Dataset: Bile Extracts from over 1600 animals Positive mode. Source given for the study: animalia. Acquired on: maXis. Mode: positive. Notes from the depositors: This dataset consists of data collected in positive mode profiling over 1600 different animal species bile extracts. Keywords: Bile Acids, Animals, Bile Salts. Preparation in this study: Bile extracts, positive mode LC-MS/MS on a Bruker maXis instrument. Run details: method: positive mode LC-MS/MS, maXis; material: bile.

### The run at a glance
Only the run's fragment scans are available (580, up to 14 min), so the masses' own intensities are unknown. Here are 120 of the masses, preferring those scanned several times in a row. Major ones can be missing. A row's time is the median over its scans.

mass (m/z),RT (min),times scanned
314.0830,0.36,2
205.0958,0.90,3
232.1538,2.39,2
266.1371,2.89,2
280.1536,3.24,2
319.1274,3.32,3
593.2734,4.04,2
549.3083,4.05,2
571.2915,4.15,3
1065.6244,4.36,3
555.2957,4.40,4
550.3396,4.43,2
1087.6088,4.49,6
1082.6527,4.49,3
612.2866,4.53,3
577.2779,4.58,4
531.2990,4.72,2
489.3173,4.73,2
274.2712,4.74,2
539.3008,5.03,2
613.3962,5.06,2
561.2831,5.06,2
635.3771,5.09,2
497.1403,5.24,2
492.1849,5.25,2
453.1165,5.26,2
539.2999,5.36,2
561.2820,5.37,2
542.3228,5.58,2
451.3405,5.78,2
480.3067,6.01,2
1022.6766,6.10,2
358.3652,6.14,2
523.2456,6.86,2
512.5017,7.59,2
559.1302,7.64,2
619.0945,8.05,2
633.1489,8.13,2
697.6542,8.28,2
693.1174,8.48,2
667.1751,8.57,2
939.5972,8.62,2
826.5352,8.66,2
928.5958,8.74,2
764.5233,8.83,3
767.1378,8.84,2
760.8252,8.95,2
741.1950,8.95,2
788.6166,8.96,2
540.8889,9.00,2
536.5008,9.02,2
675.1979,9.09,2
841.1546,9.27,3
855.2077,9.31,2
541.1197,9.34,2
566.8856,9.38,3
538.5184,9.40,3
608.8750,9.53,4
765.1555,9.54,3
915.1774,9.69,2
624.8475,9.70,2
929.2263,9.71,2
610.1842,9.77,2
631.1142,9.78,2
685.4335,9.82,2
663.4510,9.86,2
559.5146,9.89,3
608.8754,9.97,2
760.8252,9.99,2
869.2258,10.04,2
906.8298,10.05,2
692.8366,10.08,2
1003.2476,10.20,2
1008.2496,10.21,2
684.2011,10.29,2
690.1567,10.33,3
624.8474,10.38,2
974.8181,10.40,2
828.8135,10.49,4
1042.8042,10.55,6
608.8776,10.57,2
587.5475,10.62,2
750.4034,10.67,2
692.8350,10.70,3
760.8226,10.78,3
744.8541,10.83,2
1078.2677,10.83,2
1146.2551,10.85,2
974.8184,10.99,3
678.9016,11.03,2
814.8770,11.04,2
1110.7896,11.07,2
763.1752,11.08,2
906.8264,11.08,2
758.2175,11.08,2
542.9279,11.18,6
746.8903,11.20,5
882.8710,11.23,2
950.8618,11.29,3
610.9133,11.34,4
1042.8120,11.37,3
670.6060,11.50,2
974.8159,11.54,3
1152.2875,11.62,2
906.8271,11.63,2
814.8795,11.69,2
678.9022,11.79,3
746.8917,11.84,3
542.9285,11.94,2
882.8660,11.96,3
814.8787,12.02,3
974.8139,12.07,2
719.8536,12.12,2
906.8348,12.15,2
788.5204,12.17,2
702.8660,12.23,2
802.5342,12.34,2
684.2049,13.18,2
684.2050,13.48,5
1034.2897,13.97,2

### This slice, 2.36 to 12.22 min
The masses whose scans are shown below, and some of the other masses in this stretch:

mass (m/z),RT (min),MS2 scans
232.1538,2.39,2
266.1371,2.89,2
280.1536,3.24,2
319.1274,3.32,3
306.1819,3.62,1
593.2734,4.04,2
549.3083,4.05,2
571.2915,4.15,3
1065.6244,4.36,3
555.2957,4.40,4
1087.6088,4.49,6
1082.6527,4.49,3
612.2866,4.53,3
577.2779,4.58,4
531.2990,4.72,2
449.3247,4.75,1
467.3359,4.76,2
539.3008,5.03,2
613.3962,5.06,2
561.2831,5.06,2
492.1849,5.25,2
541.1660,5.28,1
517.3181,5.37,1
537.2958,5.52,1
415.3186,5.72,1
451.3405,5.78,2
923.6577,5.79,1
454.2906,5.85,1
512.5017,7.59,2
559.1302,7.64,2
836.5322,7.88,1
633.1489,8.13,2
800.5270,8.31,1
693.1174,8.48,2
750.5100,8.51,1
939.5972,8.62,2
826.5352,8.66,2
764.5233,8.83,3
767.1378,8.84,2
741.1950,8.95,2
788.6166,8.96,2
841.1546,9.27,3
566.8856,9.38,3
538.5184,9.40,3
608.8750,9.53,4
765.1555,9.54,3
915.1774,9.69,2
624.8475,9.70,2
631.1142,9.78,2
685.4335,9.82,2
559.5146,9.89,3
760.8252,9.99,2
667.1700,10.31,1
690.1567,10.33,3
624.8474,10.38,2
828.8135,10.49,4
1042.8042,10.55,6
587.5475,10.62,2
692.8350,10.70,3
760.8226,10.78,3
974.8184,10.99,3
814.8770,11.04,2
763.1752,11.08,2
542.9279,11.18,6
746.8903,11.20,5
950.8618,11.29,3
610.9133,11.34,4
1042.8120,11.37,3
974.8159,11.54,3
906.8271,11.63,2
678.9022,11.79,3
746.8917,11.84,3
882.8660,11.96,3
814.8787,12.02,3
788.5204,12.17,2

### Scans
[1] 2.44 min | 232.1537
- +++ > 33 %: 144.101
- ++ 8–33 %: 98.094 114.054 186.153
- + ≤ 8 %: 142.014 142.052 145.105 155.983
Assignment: The ion is C11H22NO4+. Class: Carboxylic acids and derivatives.
Fragment ions: 114.054 C5H8NO2+ (C6H14O2 lost) | 144.101 C7H14NO2+ (C4H8O2 lost)

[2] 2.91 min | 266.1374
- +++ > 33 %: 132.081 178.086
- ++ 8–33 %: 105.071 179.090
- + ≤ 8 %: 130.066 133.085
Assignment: The ion is C14H20NO4+. Class: Carboxylic acids and derivatives.
Fragment ions: 105.071 C8H9+ (C6H11NO4 lost) | 130.066 C9H8N+ (C5H12O4 lost) | 132.081 C9H10N+ (C5H10O4 lost) | 178.086 C10H12NO2+ (C4H8O2 lost)

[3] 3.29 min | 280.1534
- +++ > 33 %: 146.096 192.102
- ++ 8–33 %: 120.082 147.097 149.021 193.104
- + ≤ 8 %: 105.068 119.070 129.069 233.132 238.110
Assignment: The ion is C15H22NO4+. Class: Carboxylic acids and derivatives.
Fragment ions: 119.070 C5H11O3+ (C10H11NO lost) | 120.082 C8H10N+ (C7H12O4 lost) | 129.069 C10H9+ (C5H13NO4 lost) | 146.096 C10H12N+ (C5H10O4 lost) | 149.021 C8H5O3+ (C7H17NO lost) | 192.102 C11H14NO2+ (C4H8O2 lost)

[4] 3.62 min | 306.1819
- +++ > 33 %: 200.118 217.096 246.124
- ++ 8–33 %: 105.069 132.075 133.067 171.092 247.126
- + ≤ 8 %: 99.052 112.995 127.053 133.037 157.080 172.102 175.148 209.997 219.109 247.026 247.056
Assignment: Likely formula C16H23N3O3 ([M+H]+, ion C16H24N3O3+).
Fragment ions: 105.069 C8H9+ | 127.053 C10H7+ (C6H17N3O3 lost) | 171.092 C11H11N2+ (C5H13NO3 lost) | 175.148 C13H19+ (C3H5N3O3 lost) | 200.118 C12H14N3+ (C4H10O3 lost) | 217.096 C12H13N2O2+ (C4H11NO lost) | 246.124 C13H16N3O2+ (C3H8O lost)

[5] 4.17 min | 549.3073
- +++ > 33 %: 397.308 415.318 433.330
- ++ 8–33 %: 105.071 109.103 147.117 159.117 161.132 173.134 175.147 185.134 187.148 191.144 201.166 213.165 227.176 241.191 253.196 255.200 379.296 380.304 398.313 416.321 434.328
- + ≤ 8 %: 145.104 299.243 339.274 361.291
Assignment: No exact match. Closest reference: a known compound, CC(CCCC(C)(O)COS(=O)(=O)O)C1CCC2C3C(O)CC4CC(O)CCC4(C)C3CC(O)C12C ([M+H]+ 533.3143), shifted by +15.9949 (+O). That gives C27H48O9S ([M+H]+). The scaffold is a hypothesis.
Fragment ions: 109.103 C8H13+ | 145.104 C8H17S+ | 147.117 C11H15+ | 159.117 C12H15+ | 161.132 C12H17+ | 173.134 C10H21S+ | 175.147 C13H19+ | 185.134 C11H21S+ | 187.148 C14H19+ | 201.166 C12H25S+ | 397.308 C24H45O2S+ (C3H4O7 lost) | 433.330 C24H49O4S+ (C3O5 lost)

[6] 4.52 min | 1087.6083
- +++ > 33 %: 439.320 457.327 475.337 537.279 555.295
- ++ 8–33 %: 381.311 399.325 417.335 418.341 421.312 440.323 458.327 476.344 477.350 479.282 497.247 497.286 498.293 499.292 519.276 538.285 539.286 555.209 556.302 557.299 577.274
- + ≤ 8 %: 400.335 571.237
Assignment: The ion is C54H96NaO16S2+. Class: Steroids and steroid derivatives.

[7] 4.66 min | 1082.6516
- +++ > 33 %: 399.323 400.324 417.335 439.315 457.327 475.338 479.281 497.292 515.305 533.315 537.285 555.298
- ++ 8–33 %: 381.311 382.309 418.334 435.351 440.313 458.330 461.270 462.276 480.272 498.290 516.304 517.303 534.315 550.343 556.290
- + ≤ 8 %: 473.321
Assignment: The ion is C54H100NO16S2+. This ion alone may not settle the call.
Fragment ions: 381.311 C27H41O+ | 399.323 C27H43O2+ | 439.315 C29H43O3+ | 440.313 C28H42NO3+ | 457.327 C29H45O4+ | 462.276 C33H36NO+

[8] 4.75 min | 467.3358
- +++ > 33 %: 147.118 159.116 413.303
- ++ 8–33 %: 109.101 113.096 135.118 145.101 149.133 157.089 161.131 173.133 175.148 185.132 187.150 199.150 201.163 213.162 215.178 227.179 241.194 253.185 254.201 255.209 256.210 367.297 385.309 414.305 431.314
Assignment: Likely formula C27H46O6 ([M+H]+, ion C27H47O6+). Class: Steroids and steroid derivatives.
Fragment ions: 109.101 C8H13+ | 113.096 C7H13O+ | 135.118 C10H15+ | 145.101 C11H13+ | 147.118 C11H15+ | 149.133 C11H17+ | 159.116 C12H15+ | 161.131 C12H17+ | 173.133 C13H17+ | 175.148 C13H19+ | 185.132 C14H17+ | 199.150 C15H19+ | 201.163 C15H21+ | 213.162 C16H21+ | 215.178 C16H23+ | 227.179 C17H23+ | 241.194 C18H25+ | 255.209 C19H27+ | 367.297 C26H39O+ | 385.309 C26H41O2+ | 413.303 C27H41O3+ (3 H2O lost) | 431.314 C27H43O4+ (2 H2O lost)

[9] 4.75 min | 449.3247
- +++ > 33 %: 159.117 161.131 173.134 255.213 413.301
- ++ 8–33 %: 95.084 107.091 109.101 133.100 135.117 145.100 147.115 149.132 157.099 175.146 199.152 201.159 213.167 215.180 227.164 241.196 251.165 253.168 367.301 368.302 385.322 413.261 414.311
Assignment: The ion is C27H45O5+. Class: Steroids and steroid derivatives.
Fragment ions: 95.084 C7H11+ | 109.101 C8H13+ | 133.100 C10H13+ | 135.117 C10H15+ | 145.100 C11H13+ | 147.115 C11H15+ | 149.132 C11H17+ | 157.099 C12H13+ | 159.117 C12H15+ | 161.131 C12H17+ | 173.134 C13H17+ | 175.146 C13H19+ | 215.180 C16H23+ | 227.164 C13H23O3+ | 241.196 C18H25+ | 251.165 C15H23O3+ (C12H22O2 lost) | 255.213 C19H27+ (C8H18O5 lost) | 367.301 C26H39O+ | 413.301 C27H41O3+ (2 H2O lost)

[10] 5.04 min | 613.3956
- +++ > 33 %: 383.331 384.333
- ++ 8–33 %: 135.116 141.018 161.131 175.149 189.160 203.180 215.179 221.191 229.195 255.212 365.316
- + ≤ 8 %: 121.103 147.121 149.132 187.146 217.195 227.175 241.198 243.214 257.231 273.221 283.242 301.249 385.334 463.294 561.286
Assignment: Likely formula C33H56O10 ([M+H]+, ion C33H57O10+). Class: Steroids and steroid derivatives.
Fragment ions: 135.116 C10H15+ | 141.018 C6H5O4+ | 149.132 C11H17+ | 161.131 C12H17+ | 175.149 C13H19+ | 187.146 C14H19+ | 203.180 C15H23+ | 215.179 C16H23+ | 217.195 C16H25+ | 221.191 C15H25O+ | 229.195 C17H25+ | 255.212 C19H27+ | 273.221 C19H29O+ | 283.242 C21H31+ | 383.331 C27H43O+ | 463.294 C23H43O9+ (C10H14O lost)

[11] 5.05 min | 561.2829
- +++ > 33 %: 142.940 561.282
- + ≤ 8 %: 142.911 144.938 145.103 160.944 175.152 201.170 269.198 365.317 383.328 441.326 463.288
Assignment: Tentative composition C29H46NaO7S+. This ion alone may not settle the call.
Fragment ions: 142.940 C2NaO4S+ | 145.103 C8H17S+ | 175.152 C10H23S+ | 561.282 C29H46NaO7S+ (precursor)

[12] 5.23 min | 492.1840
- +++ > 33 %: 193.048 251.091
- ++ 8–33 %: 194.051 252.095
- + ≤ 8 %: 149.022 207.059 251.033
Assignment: Likely formula C24H26O10 ([M+NH4]+, ion C24H30NO10+).
Fragment ions: 149.022 C8H5O3+ | 193.048 C10H9O4+ | 251.091 C13H15O5+

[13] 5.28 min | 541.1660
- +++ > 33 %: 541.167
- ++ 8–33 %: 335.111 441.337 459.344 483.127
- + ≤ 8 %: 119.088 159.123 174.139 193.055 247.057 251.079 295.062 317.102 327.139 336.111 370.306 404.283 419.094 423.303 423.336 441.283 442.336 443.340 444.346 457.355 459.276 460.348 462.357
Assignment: Tentative composition C26H30NaO11+.

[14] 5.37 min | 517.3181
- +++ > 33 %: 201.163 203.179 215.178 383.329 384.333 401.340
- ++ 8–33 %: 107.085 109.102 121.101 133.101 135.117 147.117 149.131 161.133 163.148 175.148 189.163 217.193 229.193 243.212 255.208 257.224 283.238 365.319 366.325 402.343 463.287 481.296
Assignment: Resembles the [M+H-H2O]+ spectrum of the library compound (CC(CCCC(C)(O)COS(=O)(=O)O)C1CCC2C3C(O)CC4CC(O)CCC4(C)C3CC(O)C12C, m/z 515.3037); the precursor differs by +H2. Ion formula C27H49O7S+. Suggests two more hydrogens (a reduced form). Treat the relationship as a lead only.
Fragment ions: 107.085 C8H11+ | 109.102 C8H13+ | 121.101 C9H13+ | 133.101 C10H13+ | 135.117 C10H15+ | 147.117 C11H15+ | 149.131 C11H17+ | 161.133 C12H17+ | 163.148 C12H19+ | 175.148 C13H19+ | 189.163 C14H21+ | 201.163 C15H21+ | 203.179 C15H23+ | 215.178 C16H23+ | 217.193 C16H25+ | 229.193 C17H25+ | 255.208 C19H27+ | 257.224 C19H29+ | 283.238 C21H31+ | 365.319 C24H45S+ (C3H4O7 lost) | 401.340 C24H49O2S+ (C3O5 lost) | 463.287 C27H43O4S+ (3 H2O lost) | 481.296 C27H45O5S+ (2 H2O lost)

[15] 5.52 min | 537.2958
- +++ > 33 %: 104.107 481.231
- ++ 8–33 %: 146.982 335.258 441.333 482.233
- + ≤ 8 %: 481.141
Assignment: Mass differences fit C4H8 to 481.231. By mass alone: 104.107 C5H14NO+. Commonly read as 104.107 (choline), though other structures fit.

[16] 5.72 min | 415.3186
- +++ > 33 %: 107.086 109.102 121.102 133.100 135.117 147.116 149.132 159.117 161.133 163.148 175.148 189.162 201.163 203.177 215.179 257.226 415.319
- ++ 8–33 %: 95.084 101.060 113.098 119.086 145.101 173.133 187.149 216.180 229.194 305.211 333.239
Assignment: The ion is C27H43O3+. Class: Steroids and steroid derivatives.
Fragment ions: 95.084 C7H11+ | 101.060 C5H9O2+ | 107.086 C8H11+ | 109.102 C8H13+ | 113.098 C7H13O+ | 119.086 C9H11+ | 121.102 C9H13+ | 133.100 C10H13+ | 135.117 C10H15+ | 145.101 C11H13+ | 147.116 C11H15+ | 149.132 C11H17+ | 159.117 C12H15+ | 161.133 C12H17+ | 163.148 C12H19+ | 173.133 C13H17+ | 175.148 C13H19+ | 187.149 C14H19+ | 189.162 C14H21+ | 201.163 C15H21+ | 203.177 C15H23+ | 215.179 C16H23+ | 229.194 C17H25+ (C10H18O3 lost) | 257.226 C19H29+ (C8H14O3 lost) | 305.211 C19H29O3+ (C8H14 lost) | 333.239 C21H33O3+ (C6H10 lost) | 415.319 C27H43O3+ (precursor)

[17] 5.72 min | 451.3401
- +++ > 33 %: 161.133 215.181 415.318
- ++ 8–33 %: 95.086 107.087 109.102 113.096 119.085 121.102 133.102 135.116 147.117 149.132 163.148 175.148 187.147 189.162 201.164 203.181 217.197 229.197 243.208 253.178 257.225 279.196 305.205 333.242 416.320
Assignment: [M+H]+ of C27H46O5; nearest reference CC(CCC(O)C(C)C(=O)O)C1CCC2C3C(O)CC4CC(O)CCC4(C)C3CCC12C, or a close isomer.
Fragment ions: 95.086 C7H11+ | 109.102 C8H13+ | 119.085 C9H11+ | 121.102 C9H13+ | 133.102 C10H13+ | 135.116 C10H15+ | 147.117 C11H15+ | 149.132 C11H17+ | 161.133 C12H17+ | 163.148 C12H19+ | 175.148 C13H19+ | 187.147 C14H19+ | 189.162 C14H21+ | 201.164 C15H21+ | 203.181 C15H23+ | 215.181 C16H23+ | 217.197 C16H25+ | 229.197 C17H25+ | 243.208 C18H27+ | 257.225 C19H29+ (C8H18O5 lost) | 415.318 C27H43O3+ (2 H2O lost)

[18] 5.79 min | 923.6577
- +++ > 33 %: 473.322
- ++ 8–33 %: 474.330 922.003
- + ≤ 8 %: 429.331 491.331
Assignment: Comes out with scan 17, and the two masses fit one molecule, C27H46O5, as [M+H]+ there and [2M+Na]+ here. That would make the ion C54H92NaO10+.

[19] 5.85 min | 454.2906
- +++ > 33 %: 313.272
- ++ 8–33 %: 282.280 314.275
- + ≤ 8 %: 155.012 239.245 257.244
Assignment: Lipid: LPE 16:0 (C21H44NO7P, [M+H]+).
Fragment ions: 282.280 C18H36NO+ (C3H9O6P lost) | 313.272 C19H37O3+ (C2H8NO4P lost)

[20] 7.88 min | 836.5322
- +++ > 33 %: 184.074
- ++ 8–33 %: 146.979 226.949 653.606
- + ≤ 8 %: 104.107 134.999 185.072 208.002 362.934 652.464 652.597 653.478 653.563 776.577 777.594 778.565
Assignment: Tentatively the lipid PC 38:7;O2 (C46H78NO10P, [M+H]+). A better scan would help confirm this.
Fragment ions: 104.107 C5H14NO+

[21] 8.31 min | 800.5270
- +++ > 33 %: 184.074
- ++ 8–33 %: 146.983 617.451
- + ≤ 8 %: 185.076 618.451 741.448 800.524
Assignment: The ion is C44H76NNaO8P+. Class: Glycerophospholipids.
Fragment ions: 741.448 C41H67NaO8P+ (C3H9N lost) | 800.524 C44H76NNaO8P+ (precursor)

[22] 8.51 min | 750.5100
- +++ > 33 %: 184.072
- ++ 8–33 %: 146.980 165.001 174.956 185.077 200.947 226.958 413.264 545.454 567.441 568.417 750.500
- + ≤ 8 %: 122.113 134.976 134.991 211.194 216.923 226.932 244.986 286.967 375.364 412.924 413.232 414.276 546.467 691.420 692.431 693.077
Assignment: Probably PC 34:5;O, C42H74NO9P, as [M+H-H2O]+.
Fragment ions: 184.072 C5H15NO4P+ | 375.364 C26H47O+ | 414.276 C22H41NO4P+ | 545.454 C35H61O4+ | 692.431 C38H63NO8P+ (C4H10 lost) | 750.500 C42H73NO8P+ (precursor)

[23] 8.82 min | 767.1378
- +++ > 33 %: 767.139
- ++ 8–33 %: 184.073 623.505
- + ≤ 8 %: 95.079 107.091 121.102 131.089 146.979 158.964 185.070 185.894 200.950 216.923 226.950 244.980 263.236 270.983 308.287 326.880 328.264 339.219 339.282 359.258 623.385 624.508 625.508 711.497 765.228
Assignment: By mass alone: 121.102 C9H13+.

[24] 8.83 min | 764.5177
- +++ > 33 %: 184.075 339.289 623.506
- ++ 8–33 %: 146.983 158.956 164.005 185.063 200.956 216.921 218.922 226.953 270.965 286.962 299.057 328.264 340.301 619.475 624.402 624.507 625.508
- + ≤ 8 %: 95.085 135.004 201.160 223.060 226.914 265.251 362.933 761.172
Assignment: Tentative composition C43H75NO8P+. Class: Glycerophospholipids.
Fragment ions: 95.085 C7H11+ | 146.983 C4H4O4P+ | 184.075 C12H10NO+ | 223.060 C11H11O5+ | 265.251 C18H33O+ | 328.264 C22H34NO+ | 339.289 C21H39O3+ | 340.301 C24H38N+ | 623.506 C41H67O4+ (C2H8NO4P lost) | 624.402 C34H59NO7P+ (C9H16O lost)

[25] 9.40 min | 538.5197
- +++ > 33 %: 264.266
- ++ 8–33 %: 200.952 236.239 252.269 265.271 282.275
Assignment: ceramide; Cer 18:1;O2/16:0; C34H67NO3; [M+H]+.
Fragment ions: 236.239 C16H30N+ | 252.269 C17H34N+ | 264.266 C18H34N+

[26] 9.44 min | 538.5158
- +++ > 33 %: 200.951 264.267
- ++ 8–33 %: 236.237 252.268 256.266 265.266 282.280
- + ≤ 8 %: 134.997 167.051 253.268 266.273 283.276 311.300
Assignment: Level 3: Cer 18:1;O2/16:0 | C34H67NO3 | [M+H]+.
Fragment ions: 236.237 C16H30N+ | 252.268 C17H34N+ | 264.267 C18H34N+ | 282.280 C18H36NO+

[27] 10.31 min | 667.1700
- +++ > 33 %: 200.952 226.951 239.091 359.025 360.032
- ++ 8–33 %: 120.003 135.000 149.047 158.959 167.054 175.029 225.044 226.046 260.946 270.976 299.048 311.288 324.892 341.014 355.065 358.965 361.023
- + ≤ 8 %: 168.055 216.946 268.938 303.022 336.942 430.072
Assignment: Reads as siloxane background ion. A better scan would help confirm this.

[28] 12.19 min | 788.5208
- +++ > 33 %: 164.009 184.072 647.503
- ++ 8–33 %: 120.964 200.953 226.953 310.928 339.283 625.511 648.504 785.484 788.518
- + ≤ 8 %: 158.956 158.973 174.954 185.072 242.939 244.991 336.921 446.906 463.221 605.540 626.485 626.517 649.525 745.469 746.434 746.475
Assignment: The ion is C43H76NNaO8P+. Class: Glycerophospholipids. This ion alone may not settle the call.
Fragment ions: 745.469 C41H71NaO8P+ (C2H5N lost) | 746.475 C40H70NNaO8P+ (C3H6 lost) | 788.518 C43H76NNaO8P+ (precursor)

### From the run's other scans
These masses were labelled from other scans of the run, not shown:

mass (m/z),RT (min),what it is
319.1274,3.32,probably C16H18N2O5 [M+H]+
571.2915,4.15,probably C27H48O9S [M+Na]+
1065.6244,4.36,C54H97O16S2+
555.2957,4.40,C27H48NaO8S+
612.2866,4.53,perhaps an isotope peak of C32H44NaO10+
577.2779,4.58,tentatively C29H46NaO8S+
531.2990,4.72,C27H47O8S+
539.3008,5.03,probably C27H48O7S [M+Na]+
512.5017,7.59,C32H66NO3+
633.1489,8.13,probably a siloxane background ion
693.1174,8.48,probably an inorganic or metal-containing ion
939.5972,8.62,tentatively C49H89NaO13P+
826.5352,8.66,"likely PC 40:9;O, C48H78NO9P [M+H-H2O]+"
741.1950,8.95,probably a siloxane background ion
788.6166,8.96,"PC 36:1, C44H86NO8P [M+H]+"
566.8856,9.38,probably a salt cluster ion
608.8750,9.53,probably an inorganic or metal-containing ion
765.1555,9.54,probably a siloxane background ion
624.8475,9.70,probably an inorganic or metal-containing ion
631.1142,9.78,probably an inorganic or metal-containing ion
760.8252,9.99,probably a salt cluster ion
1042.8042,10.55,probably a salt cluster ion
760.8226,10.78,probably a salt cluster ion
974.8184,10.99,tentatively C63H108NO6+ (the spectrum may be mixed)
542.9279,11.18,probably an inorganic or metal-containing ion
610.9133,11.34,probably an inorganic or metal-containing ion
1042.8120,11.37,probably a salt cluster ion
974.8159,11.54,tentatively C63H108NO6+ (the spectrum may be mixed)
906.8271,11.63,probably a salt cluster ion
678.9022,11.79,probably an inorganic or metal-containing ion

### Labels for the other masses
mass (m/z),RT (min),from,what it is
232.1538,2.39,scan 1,C11H22NO4+
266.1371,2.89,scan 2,C14H20NO4+
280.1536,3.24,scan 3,C15H22NO4+
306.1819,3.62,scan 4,probably C16H23N3O3 [M+H]+
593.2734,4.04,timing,probably [M+2Na-H]+ of the molecule that gives 549.3083 (C27H48O9S)
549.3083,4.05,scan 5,probably C27H48O9S [M+H]+
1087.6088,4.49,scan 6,C54H96NaO16S2+
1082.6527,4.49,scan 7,probably C54H100NO16S2+
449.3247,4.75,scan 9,C27H45O5+
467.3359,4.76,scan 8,probably C27H46O6 [M+H]+
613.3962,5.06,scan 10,probably C33H56O10 [M+H]+
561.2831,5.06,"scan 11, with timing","tentatively C29H46NaO7S+, though it may just be [M+2Na-H]+ of the molecule that gives 539.3008 (C27H48O7S)"
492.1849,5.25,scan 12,probably C24H26O10 [M+NH4]+
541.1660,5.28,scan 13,tentatively C26H30NaO11+
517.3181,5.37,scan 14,C27H49O7S+
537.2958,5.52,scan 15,no label
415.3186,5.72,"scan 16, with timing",probably [M+H-2H2O]+ of the molecule that gives 451.3405 (C27H46O5)
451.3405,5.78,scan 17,"tentatively CC(CCC(O)C(C)C(=O)O)C1CCC2C3C(O)CC4CC(O)CCC4(C)C3CCC12C or an isomer, C27H46O5 [M+H]+"
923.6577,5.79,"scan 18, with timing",probably [2M+Na]+ of the molecule that gives 451.3405 (C27H46O5)
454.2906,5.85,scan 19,"LPE 16:0, C21H44NO7P [M+H]+"
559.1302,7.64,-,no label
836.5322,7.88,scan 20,"tentatively PC 38:7;O2, C46H78NO10P [M+H]+"
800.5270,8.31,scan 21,C44H76NNaO8P+
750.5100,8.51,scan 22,"likely PC 34:5;O, C42H74NO9P [M+H-H2O]+"
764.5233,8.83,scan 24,tentatively C43H75NO8P+
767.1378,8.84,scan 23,no label
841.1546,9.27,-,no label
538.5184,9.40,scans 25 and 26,"Cer 18:1;O2/16:0, C34H67NO3 [M+H]+"
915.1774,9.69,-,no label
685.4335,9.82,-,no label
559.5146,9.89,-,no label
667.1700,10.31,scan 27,probably a siloxane background ion
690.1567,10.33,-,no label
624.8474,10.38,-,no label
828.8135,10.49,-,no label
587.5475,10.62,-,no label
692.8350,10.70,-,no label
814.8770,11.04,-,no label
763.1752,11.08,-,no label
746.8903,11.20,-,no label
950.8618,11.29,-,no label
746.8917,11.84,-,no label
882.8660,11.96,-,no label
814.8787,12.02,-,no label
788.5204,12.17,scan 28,probably C43H76NNaO8P+

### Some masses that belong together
- At 4.05 min, 2 masses probably come from one molecule, C27H48O9S: 549.3083 [M+H]+ and 593.2734 [M+2Na-H]+.
- At 5.78 min, 3 masses probably come from one molecule, tentatively CC(CCC(O)C(C)C(=O)O)C1CCC2C3C(O)CC4CC(O)CCC4(C)C3CCC12C or an isomer (C27H46O5): 451.3405 [M+H]+, 415.3186 [M+H-2H2O]+ and 923.6577 [2M+Na]+.